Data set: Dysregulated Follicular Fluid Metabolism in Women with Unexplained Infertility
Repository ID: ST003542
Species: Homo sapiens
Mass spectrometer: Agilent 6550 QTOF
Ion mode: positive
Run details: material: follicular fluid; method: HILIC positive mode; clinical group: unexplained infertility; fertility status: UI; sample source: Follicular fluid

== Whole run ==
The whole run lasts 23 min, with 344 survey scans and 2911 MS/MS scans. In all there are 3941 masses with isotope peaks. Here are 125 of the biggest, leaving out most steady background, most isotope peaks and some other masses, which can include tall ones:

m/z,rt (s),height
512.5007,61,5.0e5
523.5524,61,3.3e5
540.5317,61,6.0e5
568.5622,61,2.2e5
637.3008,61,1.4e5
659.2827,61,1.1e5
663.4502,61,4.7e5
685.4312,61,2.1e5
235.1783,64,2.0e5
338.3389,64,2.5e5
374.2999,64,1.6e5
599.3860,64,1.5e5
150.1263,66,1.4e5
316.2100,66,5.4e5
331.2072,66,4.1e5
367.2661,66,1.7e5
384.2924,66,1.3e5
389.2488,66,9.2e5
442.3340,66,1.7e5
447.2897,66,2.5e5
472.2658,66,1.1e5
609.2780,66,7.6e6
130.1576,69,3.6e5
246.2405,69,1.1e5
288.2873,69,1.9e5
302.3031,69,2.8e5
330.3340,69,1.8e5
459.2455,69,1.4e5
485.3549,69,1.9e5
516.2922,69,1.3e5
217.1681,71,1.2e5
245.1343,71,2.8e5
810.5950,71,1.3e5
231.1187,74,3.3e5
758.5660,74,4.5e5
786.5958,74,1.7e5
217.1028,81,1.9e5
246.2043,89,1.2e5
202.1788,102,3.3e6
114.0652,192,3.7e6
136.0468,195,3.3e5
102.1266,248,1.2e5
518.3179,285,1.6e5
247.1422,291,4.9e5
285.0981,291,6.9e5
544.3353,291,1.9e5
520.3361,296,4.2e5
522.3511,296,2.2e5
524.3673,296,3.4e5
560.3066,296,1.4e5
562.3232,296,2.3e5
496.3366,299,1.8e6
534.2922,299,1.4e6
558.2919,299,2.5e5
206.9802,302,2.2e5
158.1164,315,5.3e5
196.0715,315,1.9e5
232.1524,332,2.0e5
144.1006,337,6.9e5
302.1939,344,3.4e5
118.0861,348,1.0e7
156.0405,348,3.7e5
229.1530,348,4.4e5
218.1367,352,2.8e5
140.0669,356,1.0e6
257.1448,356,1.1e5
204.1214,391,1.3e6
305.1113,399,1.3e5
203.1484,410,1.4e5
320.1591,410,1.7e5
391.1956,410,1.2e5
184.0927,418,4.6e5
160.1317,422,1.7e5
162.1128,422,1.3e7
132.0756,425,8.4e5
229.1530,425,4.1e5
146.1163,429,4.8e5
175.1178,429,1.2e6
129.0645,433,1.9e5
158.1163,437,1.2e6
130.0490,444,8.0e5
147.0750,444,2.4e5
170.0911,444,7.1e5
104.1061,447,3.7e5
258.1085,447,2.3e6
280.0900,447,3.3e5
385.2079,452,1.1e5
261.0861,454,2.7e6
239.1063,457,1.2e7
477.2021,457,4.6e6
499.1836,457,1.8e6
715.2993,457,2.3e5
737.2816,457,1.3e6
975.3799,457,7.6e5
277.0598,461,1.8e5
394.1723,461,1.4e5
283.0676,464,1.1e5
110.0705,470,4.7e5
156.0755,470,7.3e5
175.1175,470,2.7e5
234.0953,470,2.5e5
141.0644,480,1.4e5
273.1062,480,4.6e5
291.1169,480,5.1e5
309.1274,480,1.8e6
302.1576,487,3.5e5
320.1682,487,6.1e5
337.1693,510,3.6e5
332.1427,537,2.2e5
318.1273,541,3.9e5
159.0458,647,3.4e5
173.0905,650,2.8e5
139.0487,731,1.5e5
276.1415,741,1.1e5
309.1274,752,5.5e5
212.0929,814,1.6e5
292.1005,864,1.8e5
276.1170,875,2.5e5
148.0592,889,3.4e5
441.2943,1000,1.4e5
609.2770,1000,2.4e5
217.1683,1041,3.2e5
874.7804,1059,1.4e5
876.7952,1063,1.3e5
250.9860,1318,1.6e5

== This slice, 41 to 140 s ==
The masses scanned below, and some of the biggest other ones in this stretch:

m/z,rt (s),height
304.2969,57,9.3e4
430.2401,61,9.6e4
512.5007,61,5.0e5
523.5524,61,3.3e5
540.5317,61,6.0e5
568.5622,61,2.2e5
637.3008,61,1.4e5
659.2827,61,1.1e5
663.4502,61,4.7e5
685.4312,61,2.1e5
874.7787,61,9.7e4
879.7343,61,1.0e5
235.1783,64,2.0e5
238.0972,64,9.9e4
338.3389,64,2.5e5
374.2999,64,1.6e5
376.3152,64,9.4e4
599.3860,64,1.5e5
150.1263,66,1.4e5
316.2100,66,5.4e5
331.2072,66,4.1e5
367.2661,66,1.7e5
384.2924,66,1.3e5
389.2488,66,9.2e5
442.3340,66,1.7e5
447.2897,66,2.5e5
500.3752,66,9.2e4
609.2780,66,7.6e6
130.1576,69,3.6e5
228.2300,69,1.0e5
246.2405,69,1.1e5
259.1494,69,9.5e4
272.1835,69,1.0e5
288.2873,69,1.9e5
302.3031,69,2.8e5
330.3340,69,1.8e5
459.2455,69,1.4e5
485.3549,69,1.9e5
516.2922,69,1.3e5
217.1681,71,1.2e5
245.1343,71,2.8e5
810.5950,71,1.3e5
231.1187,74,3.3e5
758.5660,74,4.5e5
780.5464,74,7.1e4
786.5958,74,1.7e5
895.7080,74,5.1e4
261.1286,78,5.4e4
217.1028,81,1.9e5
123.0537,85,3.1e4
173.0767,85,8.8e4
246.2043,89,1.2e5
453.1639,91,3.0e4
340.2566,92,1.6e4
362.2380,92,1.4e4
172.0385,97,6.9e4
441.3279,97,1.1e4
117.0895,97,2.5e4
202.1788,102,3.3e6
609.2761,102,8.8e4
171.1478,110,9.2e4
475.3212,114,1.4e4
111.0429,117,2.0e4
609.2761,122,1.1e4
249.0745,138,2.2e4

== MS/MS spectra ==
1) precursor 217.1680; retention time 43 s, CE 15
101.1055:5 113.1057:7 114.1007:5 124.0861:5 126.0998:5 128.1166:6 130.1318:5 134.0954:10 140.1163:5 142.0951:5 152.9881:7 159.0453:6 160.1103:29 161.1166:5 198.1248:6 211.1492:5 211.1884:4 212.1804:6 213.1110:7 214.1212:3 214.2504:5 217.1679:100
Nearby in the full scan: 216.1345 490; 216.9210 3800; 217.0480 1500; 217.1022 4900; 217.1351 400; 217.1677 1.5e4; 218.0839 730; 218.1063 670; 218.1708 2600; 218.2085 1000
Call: Best ion formula, uncertain: C14H21N2+.

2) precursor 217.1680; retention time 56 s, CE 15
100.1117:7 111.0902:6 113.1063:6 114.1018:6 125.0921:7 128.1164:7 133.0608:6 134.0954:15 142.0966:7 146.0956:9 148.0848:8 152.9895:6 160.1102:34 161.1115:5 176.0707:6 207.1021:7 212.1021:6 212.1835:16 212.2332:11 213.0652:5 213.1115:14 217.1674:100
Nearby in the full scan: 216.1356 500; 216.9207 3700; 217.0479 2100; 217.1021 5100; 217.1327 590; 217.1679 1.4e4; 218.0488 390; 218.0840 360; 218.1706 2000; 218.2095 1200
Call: Best ion formula, uncertain: C14H21N2+.

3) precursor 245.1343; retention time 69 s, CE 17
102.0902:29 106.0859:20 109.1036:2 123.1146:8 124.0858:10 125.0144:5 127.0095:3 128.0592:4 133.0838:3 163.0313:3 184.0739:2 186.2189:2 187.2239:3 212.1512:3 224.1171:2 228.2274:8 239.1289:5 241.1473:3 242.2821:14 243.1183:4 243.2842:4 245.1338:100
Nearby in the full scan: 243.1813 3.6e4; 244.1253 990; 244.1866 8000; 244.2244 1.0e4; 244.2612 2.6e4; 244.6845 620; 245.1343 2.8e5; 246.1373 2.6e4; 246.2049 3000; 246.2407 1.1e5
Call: Best ion formula, uncertain: C8H17N6O3+. This ion alone may not settle the call. Confidence 0.66.
Peak formulas, by exact mass: 245.1338 = C8H17N6O3+ precursor; 124.0858 = C6H10N3+; 106.0859 = C4H12NO2+; 102.0902 = C5H12NO+

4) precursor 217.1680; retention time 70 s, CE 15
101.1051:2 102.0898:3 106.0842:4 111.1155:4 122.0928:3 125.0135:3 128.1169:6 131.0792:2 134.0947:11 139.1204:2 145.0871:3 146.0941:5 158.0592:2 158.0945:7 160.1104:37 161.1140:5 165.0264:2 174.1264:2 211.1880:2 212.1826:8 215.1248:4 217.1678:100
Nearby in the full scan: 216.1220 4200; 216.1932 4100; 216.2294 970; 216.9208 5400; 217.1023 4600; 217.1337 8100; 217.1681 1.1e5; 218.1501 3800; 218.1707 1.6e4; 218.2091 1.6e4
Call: Best ion formula, uncertain: C14H21N2+. Confidence 0.66.
Candidates for C14H20N2 [M+H]+, with the chance of each: Cc1ccc2c(c1C)N1C(C)CNCC1C2 (4%); Cc1ccc2c(c1)N(C)CC1CNCCC21 (4%); Cc1ccc2c(c1)C1CCNCC1CN2C (3%); none of these (89%)
Peak formulas, by exact mass: 217.1678 = C14H21N2+ precursor; 174.1264 = C12H16N+; 160.1104 = C11H14N+; 158.0945 = C11H12N+; 134.0947 = C9H12N+; 111.1155 = C8H15+

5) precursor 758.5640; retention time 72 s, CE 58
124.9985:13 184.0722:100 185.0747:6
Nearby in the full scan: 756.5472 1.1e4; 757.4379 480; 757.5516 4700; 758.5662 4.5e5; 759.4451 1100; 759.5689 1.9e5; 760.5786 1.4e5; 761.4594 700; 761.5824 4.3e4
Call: Lipid: PC 34:2 (C42H80NO8P, [M+H]+). Sum composition; the individual chains are not resolved.
Peak formulas, by exact mass: 184.0722 = C5H15NO4P+; 124.9985 = C2H6O4P+

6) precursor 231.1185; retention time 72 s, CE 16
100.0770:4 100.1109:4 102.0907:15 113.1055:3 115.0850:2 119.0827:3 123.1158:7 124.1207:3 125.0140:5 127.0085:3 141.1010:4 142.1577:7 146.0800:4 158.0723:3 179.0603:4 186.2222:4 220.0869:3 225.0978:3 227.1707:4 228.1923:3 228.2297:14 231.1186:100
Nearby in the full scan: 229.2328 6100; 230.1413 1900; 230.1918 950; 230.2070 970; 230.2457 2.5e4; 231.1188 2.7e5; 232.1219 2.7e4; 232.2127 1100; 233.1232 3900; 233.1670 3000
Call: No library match. Formula: undetermined. By mass alone: 115.0850 C5H11N2O+, 113.1055 C6H13N2+, 100.1109 C6H14N+.

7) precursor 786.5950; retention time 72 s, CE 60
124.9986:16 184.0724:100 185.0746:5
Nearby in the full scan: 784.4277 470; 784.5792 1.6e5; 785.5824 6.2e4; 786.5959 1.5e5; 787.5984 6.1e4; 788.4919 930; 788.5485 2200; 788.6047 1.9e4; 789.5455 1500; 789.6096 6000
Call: Composition C44H85NO8P+; not identified further. Confidence 1.00. Class: Glycerophospholipids.
Peak formulas, by exact mass: 184.0724 = C5H15NO4P+; 124.9986 = C2H6O4P+

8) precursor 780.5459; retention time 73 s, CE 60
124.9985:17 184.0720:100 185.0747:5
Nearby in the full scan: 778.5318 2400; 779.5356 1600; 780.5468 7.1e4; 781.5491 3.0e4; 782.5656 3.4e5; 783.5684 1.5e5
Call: Appears at about the same time as scan 5, and the two masses fit one molecule, C42H80NO8P, as [M+H]+ there and [M+Na]+ here. The ion is then C42H80NNaO8P+.

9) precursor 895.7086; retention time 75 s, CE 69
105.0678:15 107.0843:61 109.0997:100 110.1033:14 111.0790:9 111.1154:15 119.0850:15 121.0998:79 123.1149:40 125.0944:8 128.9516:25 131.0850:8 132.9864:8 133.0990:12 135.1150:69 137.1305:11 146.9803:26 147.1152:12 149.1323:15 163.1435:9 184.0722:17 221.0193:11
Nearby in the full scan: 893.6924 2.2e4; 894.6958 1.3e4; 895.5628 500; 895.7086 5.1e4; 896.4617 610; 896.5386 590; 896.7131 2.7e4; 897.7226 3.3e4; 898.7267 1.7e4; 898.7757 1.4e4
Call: Best ion formula, uncertain: C55H100KO6+.
Peak formulas, by exact mass: 221.0193 = C9H10KO4+; 147.1152 = C11H15+; 137.1305 = C10H17+; 135.1150 = C10H15+; 131.0850 = C10H11+; 125.0944 = C8H13O+; 123.1149 = C9H15+; 121.0998 = C9H13+; 119.0850 = C9H11+; 111.1154 = C8H15+; 111.0790 = C7H11O+; 109.0997 = C8H13+; 107.0843 = C8H11+

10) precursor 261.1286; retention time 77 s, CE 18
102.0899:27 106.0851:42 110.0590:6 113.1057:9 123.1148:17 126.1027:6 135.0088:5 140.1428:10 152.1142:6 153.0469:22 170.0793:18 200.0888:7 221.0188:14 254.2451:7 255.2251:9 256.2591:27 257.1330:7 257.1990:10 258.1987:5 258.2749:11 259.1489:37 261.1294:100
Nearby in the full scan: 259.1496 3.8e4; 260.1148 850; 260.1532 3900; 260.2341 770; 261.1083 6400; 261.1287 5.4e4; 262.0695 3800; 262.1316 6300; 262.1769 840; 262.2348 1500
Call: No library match. Formula: undetermined. By mass alone: 113.1057 C6H13N2+.

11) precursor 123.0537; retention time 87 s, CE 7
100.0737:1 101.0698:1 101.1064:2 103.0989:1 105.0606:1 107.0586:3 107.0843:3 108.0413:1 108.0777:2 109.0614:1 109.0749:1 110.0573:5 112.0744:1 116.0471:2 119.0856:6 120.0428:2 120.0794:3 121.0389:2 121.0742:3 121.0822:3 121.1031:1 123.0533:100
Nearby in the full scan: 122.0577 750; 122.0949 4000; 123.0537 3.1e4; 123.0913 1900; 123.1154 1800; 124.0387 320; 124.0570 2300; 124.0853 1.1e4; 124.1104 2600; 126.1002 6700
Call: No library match. Formula: undetermined. By mass alone: 107.0586 C6H7N2+.

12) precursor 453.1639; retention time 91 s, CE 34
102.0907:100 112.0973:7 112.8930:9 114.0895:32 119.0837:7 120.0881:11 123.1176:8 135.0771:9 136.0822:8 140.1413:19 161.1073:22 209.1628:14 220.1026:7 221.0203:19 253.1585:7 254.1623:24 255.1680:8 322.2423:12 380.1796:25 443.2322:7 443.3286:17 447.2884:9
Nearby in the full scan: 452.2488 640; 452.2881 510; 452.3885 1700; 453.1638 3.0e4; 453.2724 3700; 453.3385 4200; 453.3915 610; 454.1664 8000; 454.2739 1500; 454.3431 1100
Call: Best ion formula, uncertain: C24H30KO6+. This ion alone may not settle the call. Much of the strong signal is not assigned to this ion.

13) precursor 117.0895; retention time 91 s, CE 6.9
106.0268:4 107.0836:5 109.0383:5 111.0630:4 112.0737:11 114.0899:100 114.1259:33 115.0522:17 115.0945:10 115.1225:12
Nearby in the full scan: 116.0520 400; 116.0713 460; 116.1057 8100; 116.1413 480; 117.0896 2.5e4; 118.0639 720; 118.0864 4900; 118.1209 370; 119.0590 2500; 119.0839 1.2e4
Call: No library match. Formula: undetermined.

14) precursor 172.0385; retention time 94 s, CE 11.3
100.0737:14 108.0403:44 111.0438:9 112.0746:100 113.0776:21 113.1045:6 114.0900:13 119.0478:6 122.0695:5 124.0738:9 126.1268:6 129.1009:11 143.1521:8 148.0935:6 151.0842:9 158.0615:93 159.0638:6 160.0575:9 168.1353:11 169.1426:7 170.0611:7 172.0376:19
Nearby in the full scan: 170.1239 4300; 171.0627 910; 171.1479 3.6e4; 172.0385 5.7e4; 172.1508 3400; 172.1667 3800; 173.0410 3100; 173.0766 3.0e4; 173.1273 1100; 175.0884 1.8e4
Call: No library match. Formula: undetermined.

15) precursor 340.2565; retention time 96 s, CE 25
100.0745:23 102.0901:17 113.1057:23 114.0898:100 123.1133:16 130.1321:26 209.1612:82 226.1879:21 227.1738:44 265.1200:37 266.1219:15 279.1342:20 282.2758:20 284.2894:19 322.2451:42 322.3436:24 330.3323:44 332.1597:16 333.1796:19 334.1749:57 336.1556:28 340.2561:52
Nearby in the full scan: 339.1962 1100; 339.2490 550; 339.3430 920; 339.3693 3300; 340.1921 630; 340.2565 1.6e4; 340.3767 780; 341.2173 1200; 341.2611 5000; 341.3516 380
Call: Composition C18H34N3O3+; not identified further. This scan alone may not settle the call. Much of the strong signal is not assigned to this ion.

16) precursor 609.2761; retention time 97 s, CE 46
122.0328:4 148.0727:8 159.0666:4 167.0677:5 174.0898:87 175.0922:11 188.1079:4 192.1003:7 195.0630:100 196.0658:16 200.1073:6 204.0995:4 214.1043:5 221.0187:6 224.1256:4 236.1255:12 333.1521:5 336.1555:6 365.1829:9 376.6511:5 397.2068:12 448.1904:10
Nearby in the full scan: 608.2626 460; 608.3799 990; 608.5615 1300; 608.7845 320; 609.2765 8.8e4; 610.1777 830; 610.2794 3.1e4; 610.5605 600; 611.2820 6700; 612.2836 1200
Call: [M+H]+ of C33H40N2O9. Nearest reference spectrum Reserpine, COC(=O)C1C2CC3c4[nH]c5cc(OC)ccc5c4CCN3CC2CC(OC(=O)c2cc(OC)c(OC)c(OC)c2)C1OC; the fit is partial, so an isomer is as likely.
Peak formulas, by exact mass: 365.1829 = C22H25N2O3+; 336.1555 = C21H22NO3+; 333.1521 = C15H25O8+; 236.1255 = C13H18NO3+; 224.1256 = C12H18NO3+; 204.0995 = C12H14NO2+; 195.0630 = C10H11O4+; 192.1003 = C11H14NO2+; 174.0898 = C11H12NO+

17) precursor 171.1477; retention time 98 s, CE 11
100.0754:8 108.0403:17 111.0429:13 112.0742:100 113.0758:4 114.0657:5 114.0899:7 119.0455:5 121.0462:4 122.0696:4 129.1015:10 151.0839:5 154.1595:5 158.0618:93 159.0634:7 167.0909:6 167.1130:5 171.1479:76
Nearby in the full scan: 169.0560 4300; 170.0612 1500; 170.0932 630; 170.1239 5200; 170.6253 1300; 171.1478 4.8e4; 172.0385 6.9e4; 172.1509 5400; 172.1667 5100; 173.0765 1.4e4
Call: Best ion formula, uncertain: C9H19N2O+. This spectrum alone may not be enough to confirm it.

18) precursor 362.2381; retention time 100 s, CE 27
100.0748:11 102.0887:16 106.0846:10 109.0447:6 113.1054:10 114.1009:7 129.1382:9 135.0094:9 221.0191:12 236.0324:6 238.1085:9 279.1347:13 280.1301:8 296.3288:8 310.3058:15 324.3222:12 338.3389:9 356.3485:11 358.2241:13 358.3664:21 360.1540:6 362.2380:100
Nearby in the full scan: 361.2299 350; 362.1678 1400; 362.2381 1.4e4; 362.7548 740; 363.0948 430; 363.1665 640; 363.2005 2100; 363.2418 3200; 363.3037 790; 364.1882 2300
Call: Best ion formula, uncertain: C18H33N3NaO3+. This ion alone may not settle the call.

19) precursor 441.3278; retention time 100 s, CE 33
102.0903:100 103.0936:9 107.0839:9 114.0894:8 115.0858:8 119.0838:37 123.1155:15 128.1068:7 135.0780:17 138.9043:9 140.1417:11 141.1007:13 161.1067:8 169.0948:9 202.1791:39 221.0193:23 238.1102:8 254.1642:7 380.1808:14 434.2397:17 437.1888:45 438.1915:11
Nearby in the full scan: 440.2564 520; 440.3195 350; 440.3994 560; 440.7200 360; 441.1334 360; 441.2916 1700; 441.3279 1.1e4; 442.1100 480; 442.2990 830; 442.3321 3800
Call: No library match. Formula: undetermined. By mass alone: 140.1417 C9H18N+, 128.1068 C7H14NO+, 123.1155 C9H15+, 119.0838 C9H11+, 115.0858 C5H11N2O+, 107.0839 C8H11+.

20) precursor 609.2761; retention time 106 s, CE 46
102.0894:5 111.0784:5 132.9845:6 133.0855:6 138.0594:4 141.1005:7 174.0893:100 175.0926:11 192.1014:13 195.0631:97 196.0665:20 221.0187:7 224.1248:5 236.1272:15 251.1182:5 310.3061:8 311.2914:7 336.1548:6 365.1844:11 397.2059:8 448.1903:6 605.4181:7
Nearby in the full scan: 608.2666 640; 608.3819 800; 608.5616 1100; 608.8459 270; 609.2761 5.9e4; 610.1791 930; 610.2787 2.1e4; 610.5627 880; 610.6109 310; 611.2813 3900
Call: Tentative: Reserpine (C33H40N2O9, [M+H]+), COC(=O)C1C2CC3c4[nH]c5cc(OC)ccc5c4CCN3CC2CC(OC(=O)c2cc(OC)c(OC)c(OC)c2)C1OC, or a close isomer.
Peak formulas, by exact mass: 365.1844 = C22H25N2O3+; 236.1272 = C13H18NO3+; 195.0631 = C10H11O4+; 192.1014 = C11H14NO2+; 174.0893 = C11H12NO+

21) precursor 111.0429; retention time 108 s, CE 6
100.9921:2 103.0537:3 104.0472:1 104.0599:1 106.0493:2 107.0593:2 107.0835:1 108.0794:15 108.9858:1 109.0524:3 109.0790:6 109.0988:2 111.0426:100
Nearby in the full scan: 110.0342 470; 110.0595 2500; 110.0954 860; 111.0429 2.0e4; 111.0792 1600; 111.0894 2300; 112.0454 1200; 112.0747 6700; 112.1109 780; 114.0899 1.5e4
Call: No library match. Formula: undetermined.

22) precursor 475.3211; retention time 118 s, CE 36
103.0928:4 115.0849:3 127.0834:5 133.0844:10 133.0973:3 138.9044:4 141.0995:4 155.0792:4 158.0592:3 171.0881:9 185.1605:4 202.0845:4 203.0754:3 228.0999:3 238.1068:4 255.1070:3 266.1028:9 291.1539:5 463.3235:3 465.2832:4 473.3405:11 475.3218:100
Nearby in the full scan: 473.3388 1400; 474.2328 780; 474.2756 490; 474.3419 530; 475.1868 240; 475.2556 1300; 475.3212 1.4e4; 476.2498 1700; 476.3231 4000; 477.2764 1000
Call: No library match. Formula: undetermined. By mass alone: 115.0849 C5H11N2O+.

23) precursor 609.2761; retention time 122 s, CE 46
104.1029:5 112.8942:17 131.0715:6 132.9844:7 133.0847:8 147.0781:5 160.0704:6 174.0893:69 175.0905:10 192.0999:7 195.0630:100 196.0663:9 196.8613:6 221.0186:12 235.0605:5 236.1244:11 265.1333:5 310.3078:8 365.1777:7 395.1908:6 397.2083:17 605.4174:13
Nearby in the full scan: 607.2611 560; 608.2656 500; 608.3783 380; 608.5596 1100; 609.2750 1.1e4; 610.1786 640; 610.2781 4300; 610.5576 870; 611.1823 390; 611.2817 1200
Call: Likely Reserpine, COC(=O)C1C2CC3c4[nH]c5cc(OC)ccc5c4CCN3CC2CC(OC(=O)c2cc(OC)c(OC)c(OC)c2)C1OC (C33H40N2O9, [M+H]+). Confidence 0.73.
Candidates for C33H40N2O9 [M+H]+, with the chance of each: Reserpine, COC(=O)C1C2CC3c4[nH]c5cc(OC)ccc5c4CCN3CC2CC(OC(=O)c2cc(OC)c(OC)c(OC)c2)C1OC (73%); Methoserpidine, COC(=O)C1C2CC3c4[nH]c5ccc(OC)cc5c4CCN3CC2CC(OC(=O)c2cc(OC)c(OC)c(OC)c2)C1OC (20%); COC(=O)C1C(OC)C(OC(=O)c2cc(OC)c(OC)c(OC)c2)CC2CCN3CCc4c([nH]c5cc(OC)ccc45)C3C21 (3%); none of these (4%)
Peak formulas, by exact mass: 397.2083 = C23H29N2O4+; 365.1777 = C16H29O9+; 221.0186 = C9H5N2O5+; 195.0630 = C10H11O4+ (*C(=O)c1cc(OC)c(OC)c(OC)c1); 192.0999 = C11H14NO2+; 174.0893 = C11H12NO+

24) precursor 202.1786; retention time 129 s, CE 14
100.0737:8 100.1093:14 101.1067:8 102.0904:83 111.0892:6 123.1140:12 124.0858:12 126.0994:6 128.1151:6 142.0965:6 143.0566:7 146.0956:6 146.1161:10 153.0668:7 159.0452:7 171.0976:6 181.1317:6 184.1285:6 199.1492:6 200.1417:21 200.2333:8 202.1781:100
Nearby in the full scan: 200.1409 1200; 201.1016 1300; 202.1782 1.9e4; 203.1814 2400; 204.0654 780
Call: Composition C11H24NO2+; not identified further. Confidence 0.92.
Candidates for C11H23NO2 [M+H]+, with the chance of each: 4-Hydroxy-1-(2-hydroxyethyl)-2,2,6,6-tetramethylpiperidine, CC1(C)CC(O)CC(C)(C)N1CCO (22%); none of these (78%)
Peak formulas, by exact mass: 202.1781 = C11H24NO2+ precursor; 146.1161 = C7H16NO2+; 102.0904 = C5H12NO+

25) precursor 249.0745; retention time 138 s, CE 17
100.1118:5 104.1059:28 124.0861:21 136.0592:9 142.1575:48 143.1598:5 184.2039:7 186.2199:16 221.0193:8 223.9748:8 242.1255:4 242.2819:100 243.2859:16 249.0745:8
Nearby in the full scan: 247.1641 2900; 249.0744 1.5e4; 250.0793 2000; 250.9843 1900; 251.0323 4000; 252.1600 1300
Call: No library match. Formula: undetermined. By mass alone: 104.1059 C5H14NO+.

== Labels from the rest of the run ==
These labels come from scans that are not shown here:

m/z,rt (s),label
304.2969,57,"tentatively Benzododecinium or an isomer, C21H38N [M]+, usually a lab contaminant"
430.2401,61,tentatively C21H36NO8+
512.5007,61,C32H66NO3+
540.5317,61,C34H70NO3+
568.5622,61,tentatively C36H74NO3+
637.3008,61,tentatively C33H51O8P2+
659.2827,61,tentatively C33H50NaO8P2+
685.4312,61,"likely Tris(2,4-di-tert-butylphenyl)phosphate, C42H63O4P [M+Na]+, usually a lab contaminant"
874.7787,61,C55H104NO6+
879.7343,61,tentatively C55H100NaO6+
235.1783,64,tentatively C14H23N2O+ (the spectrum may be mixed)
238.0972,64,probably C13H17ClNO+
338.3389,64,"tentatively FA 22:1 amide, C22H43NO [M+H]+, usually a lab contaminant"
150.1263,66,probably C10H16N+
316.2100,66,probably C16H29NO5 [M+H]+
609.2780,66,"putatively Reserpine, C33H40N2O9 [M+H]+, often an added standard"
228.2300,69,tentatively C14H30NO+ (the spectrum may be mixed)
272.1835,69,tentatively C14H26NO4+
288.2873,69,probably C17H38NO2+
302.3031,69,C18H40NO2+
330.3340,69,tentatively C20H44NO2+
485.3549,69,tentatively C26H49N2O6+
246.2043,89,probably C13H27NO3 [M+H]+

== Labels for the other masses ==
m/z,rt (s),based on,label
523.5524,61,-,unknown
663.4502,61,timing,"probably [M+H]+ of the molecule that gives 685.4312 (likely Tris(2,4-di-tert-butylphenyl)phosphate), usually a lab contaminant"
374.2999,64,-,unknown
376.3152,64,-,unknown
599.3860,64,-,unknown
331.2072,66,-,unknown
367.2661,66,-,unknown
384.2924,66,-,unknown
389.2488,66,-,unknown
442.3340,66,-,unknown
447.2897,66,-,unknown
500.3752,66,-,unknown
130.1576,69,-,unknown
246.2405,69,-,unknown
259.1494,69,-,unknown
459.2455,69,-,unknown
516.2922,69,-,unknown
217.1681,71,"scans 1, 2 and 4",tentatively C14H21N2+
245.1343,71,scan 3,tentatively C8H17N6O3+
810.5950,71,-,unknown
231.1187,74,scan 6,unknown
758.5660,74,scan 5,"PC 34:2, C42H80NO8P [M+H]+"
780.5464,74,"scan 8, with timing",probably [M+Na]+ of the molecule that gives 758.5660 (PC 34:2)
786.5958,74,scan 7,C44H85NO8P+
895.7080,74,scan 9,tentatively C55H100KO6+
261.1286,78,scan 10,unknown
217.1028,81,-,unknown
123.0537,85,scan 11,unknown
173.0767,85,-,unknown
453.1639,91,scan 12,tentatively C24H30KO6+ (the spectrum may be mixed)
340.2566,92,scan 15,probably C18H34N3O3+ (the spectrum may be mixed)
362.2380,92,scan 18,tentatively C18H33N3NaO3+
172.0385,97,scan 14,unknown
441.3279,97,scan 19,unknown
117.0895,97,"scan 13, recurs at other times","unknown (perhaps background, or a peak's tail)"
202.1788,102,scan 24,C11H24NO2+
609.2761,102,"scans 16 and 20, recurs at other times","tentatively Reserpine or an isomer, C33H40N2O9 [M+H]+, often an added standard (perhaps background, or a peak's tail)"
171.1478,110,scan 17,tentatively C9H19N2O+
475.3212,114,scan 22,unknown
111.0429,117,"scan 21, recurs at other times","unknown (perhaps background, or a peak's tail)"
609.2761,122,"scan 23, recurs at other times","likely Reserpine, C33H40N2O9 [M+H]+, often an added standard (perhaps background, or a peak's tail)"
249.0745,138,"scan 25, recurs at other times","unknown (perhaps background, or a peak's tail)"

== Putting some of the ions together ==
- At 61 s, 2 masses probably come from one molecule, likely Tris(2,4-di-tert-butylphenyl)phosphate (C42H63O4P), usually a lab contaminant: 685.4312 [M+Na]+ and 663.4502 [M+H]+.
- At 74 s, 2 masses probably come from one molecule, PC 34:2 (C42H80NO8P): 758.5660 [M+H]+ and 780.5464 [M+Na]+.